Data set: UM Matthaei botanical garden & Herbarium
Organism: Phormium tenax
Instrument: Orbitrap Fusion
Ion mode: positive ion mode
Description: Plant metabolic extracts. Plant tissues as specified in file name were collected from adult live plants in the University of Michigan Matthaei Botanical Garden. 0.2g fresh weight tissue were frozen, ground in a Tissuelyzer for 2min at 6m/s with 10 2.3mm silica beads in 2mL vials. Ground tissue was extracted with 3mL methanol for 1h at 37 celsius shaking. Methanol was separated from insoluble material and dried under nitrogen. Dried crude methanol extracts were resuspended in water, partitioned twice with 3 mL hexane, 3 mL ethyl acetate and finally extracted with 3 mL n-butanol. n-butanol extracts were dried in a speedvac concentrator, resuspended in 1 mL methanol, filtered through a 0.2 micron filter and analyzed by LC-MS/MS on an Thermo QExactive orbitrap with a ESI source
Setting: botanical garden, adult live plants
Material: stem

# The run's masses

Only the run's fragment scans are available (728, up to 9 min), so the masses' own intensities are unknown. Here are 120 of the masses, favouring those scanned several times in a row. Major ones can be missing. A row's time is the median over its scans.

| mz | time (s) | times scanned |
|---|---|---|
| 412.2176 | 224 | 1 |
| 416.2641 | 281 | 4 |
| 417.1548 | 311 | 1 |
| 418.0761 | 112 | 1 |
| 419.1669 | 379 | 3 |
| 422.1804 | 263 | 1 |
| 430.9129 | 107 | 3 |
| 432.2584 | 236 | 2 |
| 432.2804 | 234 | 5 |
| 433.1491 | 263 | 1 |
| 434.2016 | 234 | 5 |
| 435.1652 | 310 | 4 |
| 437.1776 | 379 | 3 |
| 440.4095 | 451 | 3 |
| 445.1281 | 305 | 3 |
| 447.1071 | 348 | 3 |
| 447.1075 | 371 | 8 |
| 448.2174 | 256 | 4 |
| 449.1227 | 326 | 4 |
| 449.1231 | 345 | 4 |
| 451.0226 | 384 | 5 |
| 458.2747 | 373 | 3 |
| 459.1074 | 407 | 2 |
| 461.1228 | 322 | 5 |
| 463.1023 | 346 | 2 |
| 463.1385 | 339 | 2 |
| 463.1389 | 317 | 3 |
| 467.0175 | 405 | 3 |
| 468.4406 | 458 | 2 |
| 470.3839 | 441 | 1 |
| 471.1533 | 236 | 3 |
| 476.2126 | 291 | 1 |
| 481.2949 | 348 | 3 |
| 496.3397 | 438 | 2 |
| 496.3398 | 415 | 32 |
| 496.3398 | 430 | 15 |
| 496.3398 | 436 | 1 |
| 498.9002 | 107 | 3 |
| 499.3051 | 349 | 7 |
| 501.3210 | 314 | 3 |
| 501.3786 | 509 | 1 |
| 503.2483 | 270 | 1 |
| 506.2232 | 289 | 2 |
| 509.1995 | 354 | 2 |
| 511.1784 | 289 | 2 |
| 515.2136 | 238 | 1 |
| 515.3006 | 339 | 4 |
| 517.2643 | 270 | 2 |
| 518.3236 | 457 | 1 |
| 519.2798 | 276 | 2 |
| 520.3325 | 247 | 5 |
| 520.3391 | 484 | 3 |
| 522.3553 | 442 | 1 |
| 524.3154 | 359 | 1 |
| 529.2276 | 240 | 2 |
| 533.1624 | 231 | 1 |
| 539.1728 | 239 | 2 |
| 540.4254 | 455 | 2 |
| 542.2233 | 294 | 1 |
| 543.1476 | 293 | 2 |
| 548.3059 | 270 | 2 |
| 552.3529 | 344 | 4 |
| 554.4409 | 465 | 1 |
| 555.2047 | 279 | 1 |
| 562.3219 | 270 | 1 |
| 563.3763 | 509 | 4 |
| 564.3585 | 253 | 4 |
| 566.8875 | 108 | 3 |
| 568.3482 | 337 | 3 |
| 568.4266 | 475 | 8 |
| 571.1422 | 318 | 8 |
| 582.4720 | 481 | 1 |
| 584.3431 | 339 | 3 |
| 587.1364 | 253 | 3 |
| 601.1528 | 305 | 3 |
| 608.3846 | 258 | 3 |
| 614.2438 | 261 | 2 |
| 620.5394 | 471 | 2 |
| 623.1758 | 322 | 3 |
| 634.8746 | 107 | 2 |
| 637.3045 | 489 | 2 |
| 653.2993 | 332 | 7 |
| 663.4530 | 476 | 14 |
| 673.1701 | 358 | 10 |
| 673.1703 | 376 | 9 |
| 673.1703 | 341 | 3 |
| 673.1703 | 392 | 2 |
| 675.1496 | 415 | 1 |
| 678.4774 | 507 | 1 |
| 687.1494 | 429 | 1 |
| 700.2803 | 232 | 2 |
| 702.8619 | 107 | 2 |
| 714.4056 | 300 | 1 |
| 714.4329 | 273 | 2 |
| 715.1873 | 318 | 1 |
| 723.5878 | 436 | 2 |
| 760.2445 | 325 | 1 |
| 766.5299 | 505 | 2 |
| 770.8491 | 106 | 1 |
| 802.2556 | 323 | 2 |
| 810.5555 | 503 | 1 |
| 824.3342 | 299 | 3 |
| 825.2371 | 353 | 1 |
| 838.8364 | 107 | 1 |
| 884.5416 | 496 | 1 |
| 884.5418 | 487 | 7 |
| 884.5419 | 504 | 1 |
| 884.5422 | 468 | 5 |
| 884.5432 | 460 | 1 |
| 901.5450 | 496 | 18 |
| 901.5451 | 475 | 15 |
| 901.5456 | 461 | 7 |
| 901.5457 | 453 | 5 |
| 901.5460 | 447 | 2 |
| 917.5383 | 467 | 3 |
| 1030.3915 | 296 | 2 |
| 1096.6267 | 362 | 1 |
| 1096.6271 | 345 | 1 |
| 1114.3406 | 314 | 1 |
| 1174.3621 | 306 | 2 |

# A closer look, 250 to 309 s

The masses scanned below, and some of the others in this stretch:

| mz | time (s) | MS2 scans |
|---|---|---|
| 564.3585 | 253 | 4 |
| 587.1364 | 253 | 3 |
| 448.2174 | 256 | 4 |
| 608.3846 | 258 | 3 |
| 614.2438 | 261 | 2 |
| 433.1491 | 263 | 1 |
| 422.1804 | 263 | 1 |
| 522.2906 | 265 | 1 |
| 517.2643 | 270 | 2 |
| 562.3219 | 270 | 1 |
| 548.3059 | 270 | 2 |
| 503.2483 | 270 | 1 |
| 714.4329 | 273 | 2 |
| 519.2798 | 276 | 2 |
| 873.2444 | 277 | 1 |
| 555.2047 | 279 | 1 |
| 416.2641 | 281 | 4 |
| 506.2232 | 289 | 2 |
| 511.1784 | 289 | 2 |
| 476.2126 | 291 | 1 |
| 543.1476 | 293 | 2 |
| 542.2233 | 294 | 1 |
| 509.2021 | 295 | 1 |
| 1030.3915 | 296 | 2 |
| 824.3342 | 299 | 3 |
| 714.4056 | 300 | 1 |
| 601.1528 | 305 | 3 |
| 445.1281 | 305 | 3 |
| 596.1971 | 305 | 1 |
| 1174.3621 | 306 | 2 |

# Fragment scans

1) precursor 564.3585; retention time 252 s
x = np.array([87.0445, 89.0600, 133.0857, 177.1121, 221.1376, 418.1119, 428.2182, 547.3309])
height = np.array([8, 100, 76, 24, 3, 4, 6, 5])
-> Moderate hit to dodecaethylene glycol, OCCOCCOCCOCCOCCOCCOCCOCCOCCOCCOCCOCCO; C24H50O13 as [M+NH4]+. The formula is firmer than the structure. (Organic oxygen compounds / Organooxygen compounds).
Annotated peaks:
- 547.3309: C24H51O13+ loss of NH3
- 221.1376: C10H21O5+
- 177.1121: C8H17O4+
- 133.0857: C6H13O3+
- 89.0600: C4H9O2+
- 87.0445: C4H7O2+

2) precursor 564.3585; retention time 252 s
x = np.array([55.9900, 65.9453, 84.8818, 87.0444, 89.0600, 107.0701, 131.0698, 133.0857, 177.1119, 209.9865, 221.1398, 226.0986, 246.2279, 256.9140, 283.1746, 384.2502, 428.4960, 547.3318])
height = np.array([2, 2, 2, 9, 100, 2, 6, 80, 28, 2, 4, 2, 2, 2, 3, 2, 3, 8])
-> Formula C24H50O13, ion [M+NH4]+. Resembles dodecaethylene glycol (OCCOCCOCCOCCOCCOCCOCCOCCOCCOCCOCCOCCO) but not peak for peak; possibly an isomer. Compound class: Organic oxygen compounds > Organooxygen compounds.
Annotated peaks:
- 547.3318: C24H51O13+ loss of NH3
- 177.1119: C8H17O4+
- 133.0857: C6H13O3+
- 131.0698: C6H11O3+
- 89.0600: C4H9O2+
- 87.0444: C4H7O2+

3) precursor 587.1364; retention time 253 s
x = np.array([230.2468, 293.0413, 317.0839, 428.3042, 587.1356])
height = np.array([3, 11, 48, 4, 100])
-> Ion formula C26H28NaO14+; adduct and structure open.
Annotated peaks:
- 587.1356: C26H28NaO14+ (precursor)
- 317.0839: C11H18NaO9+
- 293.0413: C15H10NaO5+
Ranked candidates for C26H28O14 [M+Na]+:
- Morindin, Cc1ccc2c(c1O)C(=O)c1ccc(OC3OC(COC4OCC(O)C(O)C4O)C(O)C(O)C3O)c(O)c1C2=O 24%
- O=c1c(OC2OC(CO)C(OC3OC(CO)C(O)C3O)C(O)C2O)c(-c2ccccc2)oc2cc(O)cc(O)c12 11%
- 7-O-[beta-arabinopyranosyl-(1->6)-glucosyl]apigenin, O=c1cc(-c2ccc(O)cc2)oc2cc(OC3OC(COC4OCC(O)C(O)C4O)C(O)C(O)C3O)cc(O)c12 10%
- Ambocin, O=c1c(-c2ccc(O)cc2)coc2cc(OC3OC(COC4OCC(O)(CO)C4O)C(O)C(O)C3O)cc(O)c12 9%
- O=c1c(O)c(-c2ccccc2)oc2cc(OC3OC(CO)C(O)C(O)C3OC3OCC(O)C(O)C3O)cc(O)c12 (in silico) 3%
- other 43%

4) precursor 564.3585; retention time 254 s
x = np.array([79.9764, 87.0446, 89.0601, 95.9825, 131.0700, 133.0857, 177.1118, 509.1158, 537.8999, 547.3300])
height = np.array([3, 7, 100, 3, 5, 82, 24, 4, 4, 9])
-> Level 3: C24H50O13 | [M+NH4]+ | dodecaethylene glycol or isomer | OCCOCCOCCOCCOCCOCCOCCOCCOCCOCCOCCOCCO. Class: Organooxygen compounds.
Annotated peaks:
- 177.1118: C8H17O4+
- 133.0857: C6H13O3+
- 131.0700: C6H11O3+
- 89.0601: C4H9O2+
- 87.0446: C4H7O2+

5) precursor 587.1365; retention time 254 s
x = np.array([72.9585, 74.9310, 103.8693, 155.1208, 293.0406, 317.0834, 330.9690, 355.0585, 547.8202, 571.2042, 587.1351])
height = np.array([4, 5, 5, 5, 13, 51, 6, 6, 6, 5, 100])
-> Ion formula C26H28NaO14+; adduct and structure open.
Annotated peaks:
- 587.1351: C26H28NaO14+ (precursor)
- 317.0834: C11H18NaO9+
Ranked candidates for C26H28O14 [M+Na]+:
- O=c1c(OC2OC(CO)C(O)C(O)C2OC2OCC(O)C(O)C2O)c(-c2ccccc2)oc2cc(O)cc(O)c12 9%
- 7-O-[beta-arabinopyranosyl-(1->6)-glucosyl]apigenin, O=c1cc(-c2ccc(O)cc2)oc2cc(OC3OC(COC4OCC(O)C(O)C4O)C(O)C(O)C3O)cc(O)c12 7%
- O=c1c(OC2OC(CO)C(OC3OC(CO)C(O)C3O)C(O)C2O)c(-c2ccccc2)oc2cc(O)cc(O)c12 7%
- Morindin, Cc1ccc2c(c1O)C(=O)c1ccc(OC3OC(COC4OCC(O)C(O)C4O)C(O)C(O)C3O)c(O)c1C2=O 5%
- O=c1c(-c2ccc(O)cc2)coc2cc(OC3OC(COC4OCC(O)C(O)C4O)C(O)C(O)C3O)cc(O)c12 4%
- other 68%

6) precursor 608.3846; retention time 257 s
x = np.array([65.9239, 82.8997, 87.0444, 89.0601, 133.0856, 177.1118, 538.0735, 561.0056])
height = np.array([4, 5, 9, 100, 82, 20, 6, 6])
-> C26H54O14, seen as [M+NH4]+; assigned to HO-PEG13-OH, OCCOCCOCCOCCOCCOCCOCCOCCOCCOCCOCCOCCOCCO. Likely class: Organooxygen compounds.
Annotated peaks:
- 177.1118: C8H17O4+ (piece *CCOCCOCCOCCO)
- 133.0856: C6H13O3+ (piece *CCOCCOCCO)
- 89.0601: C4H9O2+ (piece *CCOCCO)
- 87.0444: C4H7O2+
Ranked candidates for C26H54O14 [M+NH4]+:
- HO-PEG13-OH, OCCOCCOCCOCCOCCOCCOCCOCCOCCOCCOCCOCCOCCO 96%
- other 4%

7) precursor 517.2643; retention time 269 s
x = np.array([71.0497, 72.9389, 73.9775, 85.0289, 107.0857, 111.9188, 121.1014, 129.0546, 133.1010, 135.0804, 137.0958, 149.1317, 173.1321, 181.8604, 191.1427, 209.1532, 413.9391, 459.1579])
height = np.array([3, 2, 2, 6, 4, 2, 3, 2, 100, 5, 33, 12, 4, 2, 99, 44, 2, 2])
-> [M+H]+ of C25H40O11; a weak lead is Gusanlungionoside A, CC1=CC(=O)CC(C)(C)C1C=CC(C)OC1OC(CO)C(O)C(O)C1OC1OC(C)C(O)C(O)C1O or something close to it. Likely class: Fatty Acyls.
Annotated peaks:
- 209.1532: C13H21O2+
- 191.1427: C13H19O+
- 173.1321: C13H17+
- 149.1317: C11H17+
- 137.0958: C9H13O+
- 135.0804: C9H11O+
- 133.1010: C10H13+
- 107.0857: C8H11+
- 85.0289: C4H5O2+
Ranked candidates for C25H40O11 [M+H]+:
- Gusanlungionoside A, CC1=CC(=O)CC(C)(C)C1C=CC(C)OC1OC(CO)C(O)C(O)C1OC1OC(C)C(O)C(O)C1O 6%
- Eriojaposide B, CC1=CC(=O)CC(C)(C)C1C=CC(C)OC1OC(COC2OC(C)C(O)C(O)C2O)C(O)C(O)C1O 4%
- other 90%

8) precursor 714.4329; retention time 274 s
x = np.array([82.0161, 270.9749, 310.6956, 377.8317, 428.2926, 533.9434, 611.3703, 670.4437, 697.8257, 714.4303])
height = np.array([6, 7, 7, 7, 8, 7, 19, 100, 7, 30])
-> Tentative composition C42H61NNaO7+.
Annotated peaks:
- 714.4303: C42H61NNaO7+ (precursor)
- 670.4437: C41H61NNaO5+ loss of CO2
- 611.3703: C38H52NaO5+
- 428.2926: C28H39NNaO+

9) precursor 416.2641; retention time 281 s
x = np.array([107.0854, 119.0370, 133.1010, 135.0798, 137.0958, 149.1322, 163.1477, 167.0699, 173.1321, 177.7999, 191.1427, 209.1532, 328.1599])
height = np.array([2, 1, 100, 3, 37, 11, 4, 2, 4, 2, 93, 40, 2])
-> Ion C21H38NO7+, likely [M+NH4]+ of C21H34O7; structure open.
Annotated peaks:
- 209.1532: C13H21O2+
- 191.1427: C13H19O+
- 149.1322: C11H17+
- 137.0958: C9H13O+
- 133.1010: C10H13+

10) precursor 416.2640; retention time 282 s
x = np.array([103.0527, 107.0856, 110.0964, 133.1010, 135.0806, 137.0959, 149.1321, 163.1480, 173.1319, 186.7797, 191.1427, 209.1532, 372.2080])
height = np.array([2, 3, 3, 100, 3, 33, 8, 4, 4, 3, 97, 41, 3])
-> Ion C21H38NO7+, likely [M+NH4]+ of C21H34O7; structure open.
Annotated peaks:
- 209.1532: C13H21O2+
- 191.1427: C13H19O+
- 173.1319: C13H17+
- 163.1480: C12H19+
- 149.1321: C11H17+
- 137.0959: C9H13O+
- 133.1010: C10H13+

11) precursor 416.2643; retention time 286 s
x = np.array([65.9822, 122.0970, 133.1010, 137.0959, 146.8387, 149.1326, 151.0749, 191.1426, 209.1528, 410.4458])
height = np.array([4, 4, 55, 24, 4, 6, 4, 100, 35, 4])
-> Ion C21H38NO7+, likely [M+NH4]+ of C21H34O7; structure open.
Annotated peaks:
- 209.1528: C13H21O2+
- 191.1426: C13H19O+
- 151.0749: C9H11O2+
- 149.1326: C11H17+
- 137.0959: C9H13O+
- 133.1010: C10H13+

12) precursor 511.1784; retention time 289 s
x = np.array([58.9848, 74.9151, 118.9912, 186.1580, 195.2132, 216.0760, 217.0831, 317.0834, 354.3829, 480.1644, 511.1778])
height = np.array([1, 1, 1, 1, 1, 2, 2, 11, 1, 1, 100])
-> Ion C22H32NaO12+, likely [M+Na]+ of C22H32O12; structure open.
Annotated peaks:
- 511.1778: C22H32NaO12+ (precursor)
- 317.0834: C11H18NaO9+
- 217.0831: C11H14NaO3+
- 216.0760: C11H13NaO3+•
Ranked candidates for C22H32O12 [M+Na]+:
- CC=Cc1cc(OC)c(OC2OC(COC3OCC(O)C(O)C3O)C(O)C(O)C2O)c(OC)c1 10%
- other 90%

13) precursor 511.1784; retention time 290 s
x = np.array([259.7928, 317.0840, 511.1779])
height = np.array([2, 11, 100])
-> Ion C22H32NaO12+, likely [M+Na]+ of C22H32O12; structure open. A better scan would help confirm this.
Annotated peaks:
- 511.1779: C22H32NaO12+ (precursor)
- 317.0840: C11H18NaO9+

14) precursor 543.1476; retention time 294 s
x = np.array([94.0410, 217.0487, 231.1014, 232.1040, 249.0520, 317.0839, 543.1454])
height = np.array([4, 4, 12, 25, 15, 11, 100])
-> Ion C25H28NaO12+, likely [M+Na]+ of C25H28O12; structure open.
Annotated peaks:
- 543.1454: C25H28NaO12+ (precursor)
- 317.0839: C11H18NaO9+
- 249.0520: C14H10NaO3+
- 231.1014: C14H15O3+
- 217.0487: C12H9O4+
- 94.0410: C6H6O+•

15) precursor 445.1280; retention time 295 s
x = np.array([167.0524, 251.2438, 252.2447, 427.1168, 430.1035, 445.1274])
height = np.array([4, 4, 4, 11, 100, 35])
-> Tentative composition C26H21O7+.
Annotated peaks:
- 445.1274: C26H21O7+ (precursor)
- 430.1035: C25H18O7+•
- 427.1168: C26H19O6+ loss of H2O

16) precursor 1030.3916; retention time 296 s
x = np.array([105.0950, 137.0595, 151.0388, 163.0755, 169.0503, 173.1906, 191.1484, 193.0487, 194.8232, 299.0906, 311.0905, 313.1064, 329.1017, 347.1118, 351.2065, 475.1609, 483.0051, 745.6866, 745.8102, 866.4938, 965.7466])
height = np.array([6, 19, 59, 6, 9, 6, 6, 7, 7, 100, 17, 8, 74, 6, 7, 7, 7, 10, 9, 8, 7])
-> Ion C50H64NO22+, likely [2M+NH4]+ of C25H30O11; structure open. Another ion of the same compound would help confirm this.
Annotated peaks:
- 483.0051: C18H11O16+
- 475.1609: C24H27O10+
- 347.1118: C18H19O7+
- 329.1017: C18H17O6+
- 313.1064: C18H17O5+
- 311.0905: C18H15O5+
- 299.0906: C17H15O5+
- 173.1906: C11H25O+
- 169.0503: C8H9O4+
- 163.0755: C10H11O2+
- 151.0388: C8H7O3+
- 137.0595: C8H9O2+

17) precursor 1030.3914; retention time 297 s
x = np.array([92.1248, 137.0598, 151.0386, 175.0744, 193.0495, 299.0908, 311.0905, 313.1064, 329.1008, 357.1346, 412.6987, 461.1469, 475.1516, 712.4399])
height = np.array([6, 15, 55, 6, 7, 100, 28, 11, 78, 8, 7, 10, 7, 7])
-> Ion C50H64NO22+, likely [2M+NH4]+ of C25H30O11; structure open. Another ion of the same compound would help confirm this.
Annotated peaks:
- 357.1346: C20H21O6+
- 329.1008: C18H17O6+
- 313.1064: C18H17O5+
- 311.0905: C18H15O5+
- 299.0908: C17H15O5+
- 193.0495: C10H9O4+
- 151.0386: C8H7O3+
- 137.0598: C8H9O2+

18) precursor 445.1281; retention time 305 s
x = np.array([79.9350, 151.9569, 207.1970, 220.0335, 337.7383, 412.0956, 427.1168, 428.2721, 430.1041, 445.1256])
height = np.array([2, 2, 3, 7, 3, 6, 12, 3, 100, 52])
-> Neutral losses: H2O to 427.1168. Tentative formulas, best first: C21H26NaO7S+ 0.47; C18H25N2O9S+ 0.36.

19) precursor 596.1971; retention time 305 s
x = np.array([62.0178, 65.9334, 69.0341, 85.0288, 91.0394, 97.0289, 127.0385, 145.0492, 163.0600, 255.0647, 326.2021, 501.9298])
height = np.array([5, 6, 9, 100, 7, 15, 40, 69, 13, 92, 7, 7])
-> Ion formula C27H34NO14+; adduct and structure open. Likely class: Anthracenes.
Annotated peaks:
- 255.0647: C15H11O4+
- 163.0600: C6H11O5+
- 145.0492: C6H9O4+
- 127.0385: C6H7O3+
- 97.0289: C5H5O2+
- 91.0394: C3H7O3+
- 85.0288: C4H5O2+
- 69.0341: C4H5O+

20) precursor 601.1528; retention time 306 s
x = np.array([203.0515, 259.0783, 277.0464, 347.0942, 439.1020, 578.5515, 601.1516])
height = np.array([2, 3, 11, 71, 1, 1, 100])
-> Ion C27H30NaO14+, likely [M+Na]+ of C27H30O14; structure open.
Annotated peaks:
- 601.1516: C27H30NaO14+ (precursor)
- 347.0942: C12H20NaO10+
- 277.0464: C15H10NaO4+
- 259.0783: C9H16NaO7+

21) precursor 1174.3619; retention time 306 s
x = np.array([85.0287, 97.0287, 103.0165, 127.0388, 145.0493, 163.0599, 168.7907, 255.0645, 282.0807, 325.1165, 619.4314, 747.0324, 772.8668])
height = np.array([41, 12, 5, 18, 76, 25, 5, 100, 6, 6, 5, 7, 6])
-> Ion C54H64NO28+, likely [2M+NH4]+ of C27H30O14; structure open. Likely class: Flavonoids. Another ion of the same compound would help confirm this.
Annotated peaks:
- 747.0324: C30H19O23+
- 282.0807: C9H16NO9+
- 255.0645: C15H11O4+
- 163.0599: C6H11O5+
- 145.0493: C6H9O4+
- 127.0388: C6H7O3+
- 97.0287: C5H5O2+
- 85.0287: C4H5O2+

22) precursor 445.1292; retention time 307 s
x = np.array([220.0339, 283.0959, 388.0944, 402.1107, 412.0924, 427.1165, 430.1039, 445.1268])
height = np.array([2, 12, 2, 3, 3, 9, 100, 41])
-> Tentative composition C26H21O7+.
Annotated peaks:
- 445.1268: C26H21O7+ (precursor)
- 430.1039: C25H18O7+•
- 427.1165: C26H19O6+ loss of H2O
- 283.0959: C17H15O4+
Ranked candidates for C26H20O7 [M+H]+:
- Artomunoxanthentrione, C=C(C)c1cc2c(=O)c3c(O)cc4c(c3oc2c2c1C(=O)C(OC)=CC2=O)C=CC(C)(C)O4 13%
- CC1(C)c2cc(O)cc(O)c2C(=O)c2c1cc1cc(O)cc(-c3c(O)cccc3O)c1c2O (in silico) 9%
- other 78%

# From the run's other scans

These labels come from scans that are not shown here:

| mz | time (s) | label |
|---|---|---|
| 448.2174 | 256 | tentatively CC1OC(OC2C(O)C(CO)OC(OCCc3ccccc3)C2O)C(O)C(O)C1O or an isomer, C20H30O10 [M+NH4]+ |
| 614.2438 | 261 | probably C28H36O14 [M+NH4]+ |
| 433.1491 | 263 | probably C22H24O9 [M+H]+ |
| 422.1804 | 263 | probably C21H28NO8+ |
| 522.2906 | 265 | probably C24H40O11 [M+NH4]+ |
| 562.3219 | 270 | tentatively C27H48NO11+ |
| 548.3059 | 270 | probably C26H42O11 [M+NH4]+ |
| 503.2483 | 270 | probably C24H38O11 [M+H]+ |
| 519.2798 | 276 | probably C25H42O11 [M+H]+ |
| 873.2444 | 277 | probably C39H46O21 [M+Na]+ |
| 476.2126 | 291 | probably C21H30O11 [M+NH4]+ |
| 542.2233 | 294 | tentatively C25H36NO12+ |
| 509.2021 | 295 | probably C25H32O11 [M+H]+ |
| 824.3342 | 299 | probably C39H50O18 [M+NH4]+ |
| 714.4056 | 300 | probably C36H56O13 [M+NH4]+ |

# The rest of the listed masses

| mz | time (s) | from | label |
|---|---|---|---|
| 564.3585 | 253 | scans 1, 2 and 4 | tentatively dodecaethylene glycol or an isomer, C24H50O13 [M+NH4]+, usually a lab contaminant |
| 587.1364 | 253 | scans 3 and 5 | C26H28NaO14+ |
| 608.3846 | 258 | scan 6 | HO-PEG13-OH, C26H54O14 [M+NH4]+, usually a lab contaminant |
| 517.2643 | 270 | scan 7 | tentatively Gusanlungionoside A or an isomer, C25H40O11 [M+H]+ |
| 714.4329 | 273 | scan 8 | tentatively C42H61NNaO7+ |
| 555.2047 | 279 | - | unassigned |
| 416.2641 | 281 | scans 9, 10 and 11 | probably C21H34O7 [M+NH4]+ |
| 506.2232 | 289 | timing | probably [M+NH4]+ of the molecule that gives 511.1784 (C22H32O12) |
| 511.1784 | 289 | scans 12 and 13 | probably C22H32O12 [M+Na]+ |
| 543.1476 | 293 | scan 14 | probably C25H28O12 [M+Na]+ |
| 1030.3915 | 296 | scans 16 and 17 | probably C25H30O11 [2M+NH4]+ |
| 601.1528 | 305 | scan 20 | probably C27H30O14 [M+Na]+ |
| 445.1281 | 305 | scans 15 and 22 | tentatively C26H21O7+ |
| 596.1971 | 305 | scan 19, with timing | probably [M+NH4]+ of the molecule that gives 601.1528 (C27H30O14) |
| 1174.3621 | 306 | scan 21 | probably C27H30O14 [2M+NH4]+ |

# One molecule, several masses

- At 289 s, 2 masses probably come from one molecule, C22H32O12: 511.1784 [M+Na]+ and 506.2232 [M+NH4]+.
- At 305 s, 2 masses probably come from one molecule, C27H30O14: 601.1528 [M+Na]+ and 596.1971 [M+NH4]+.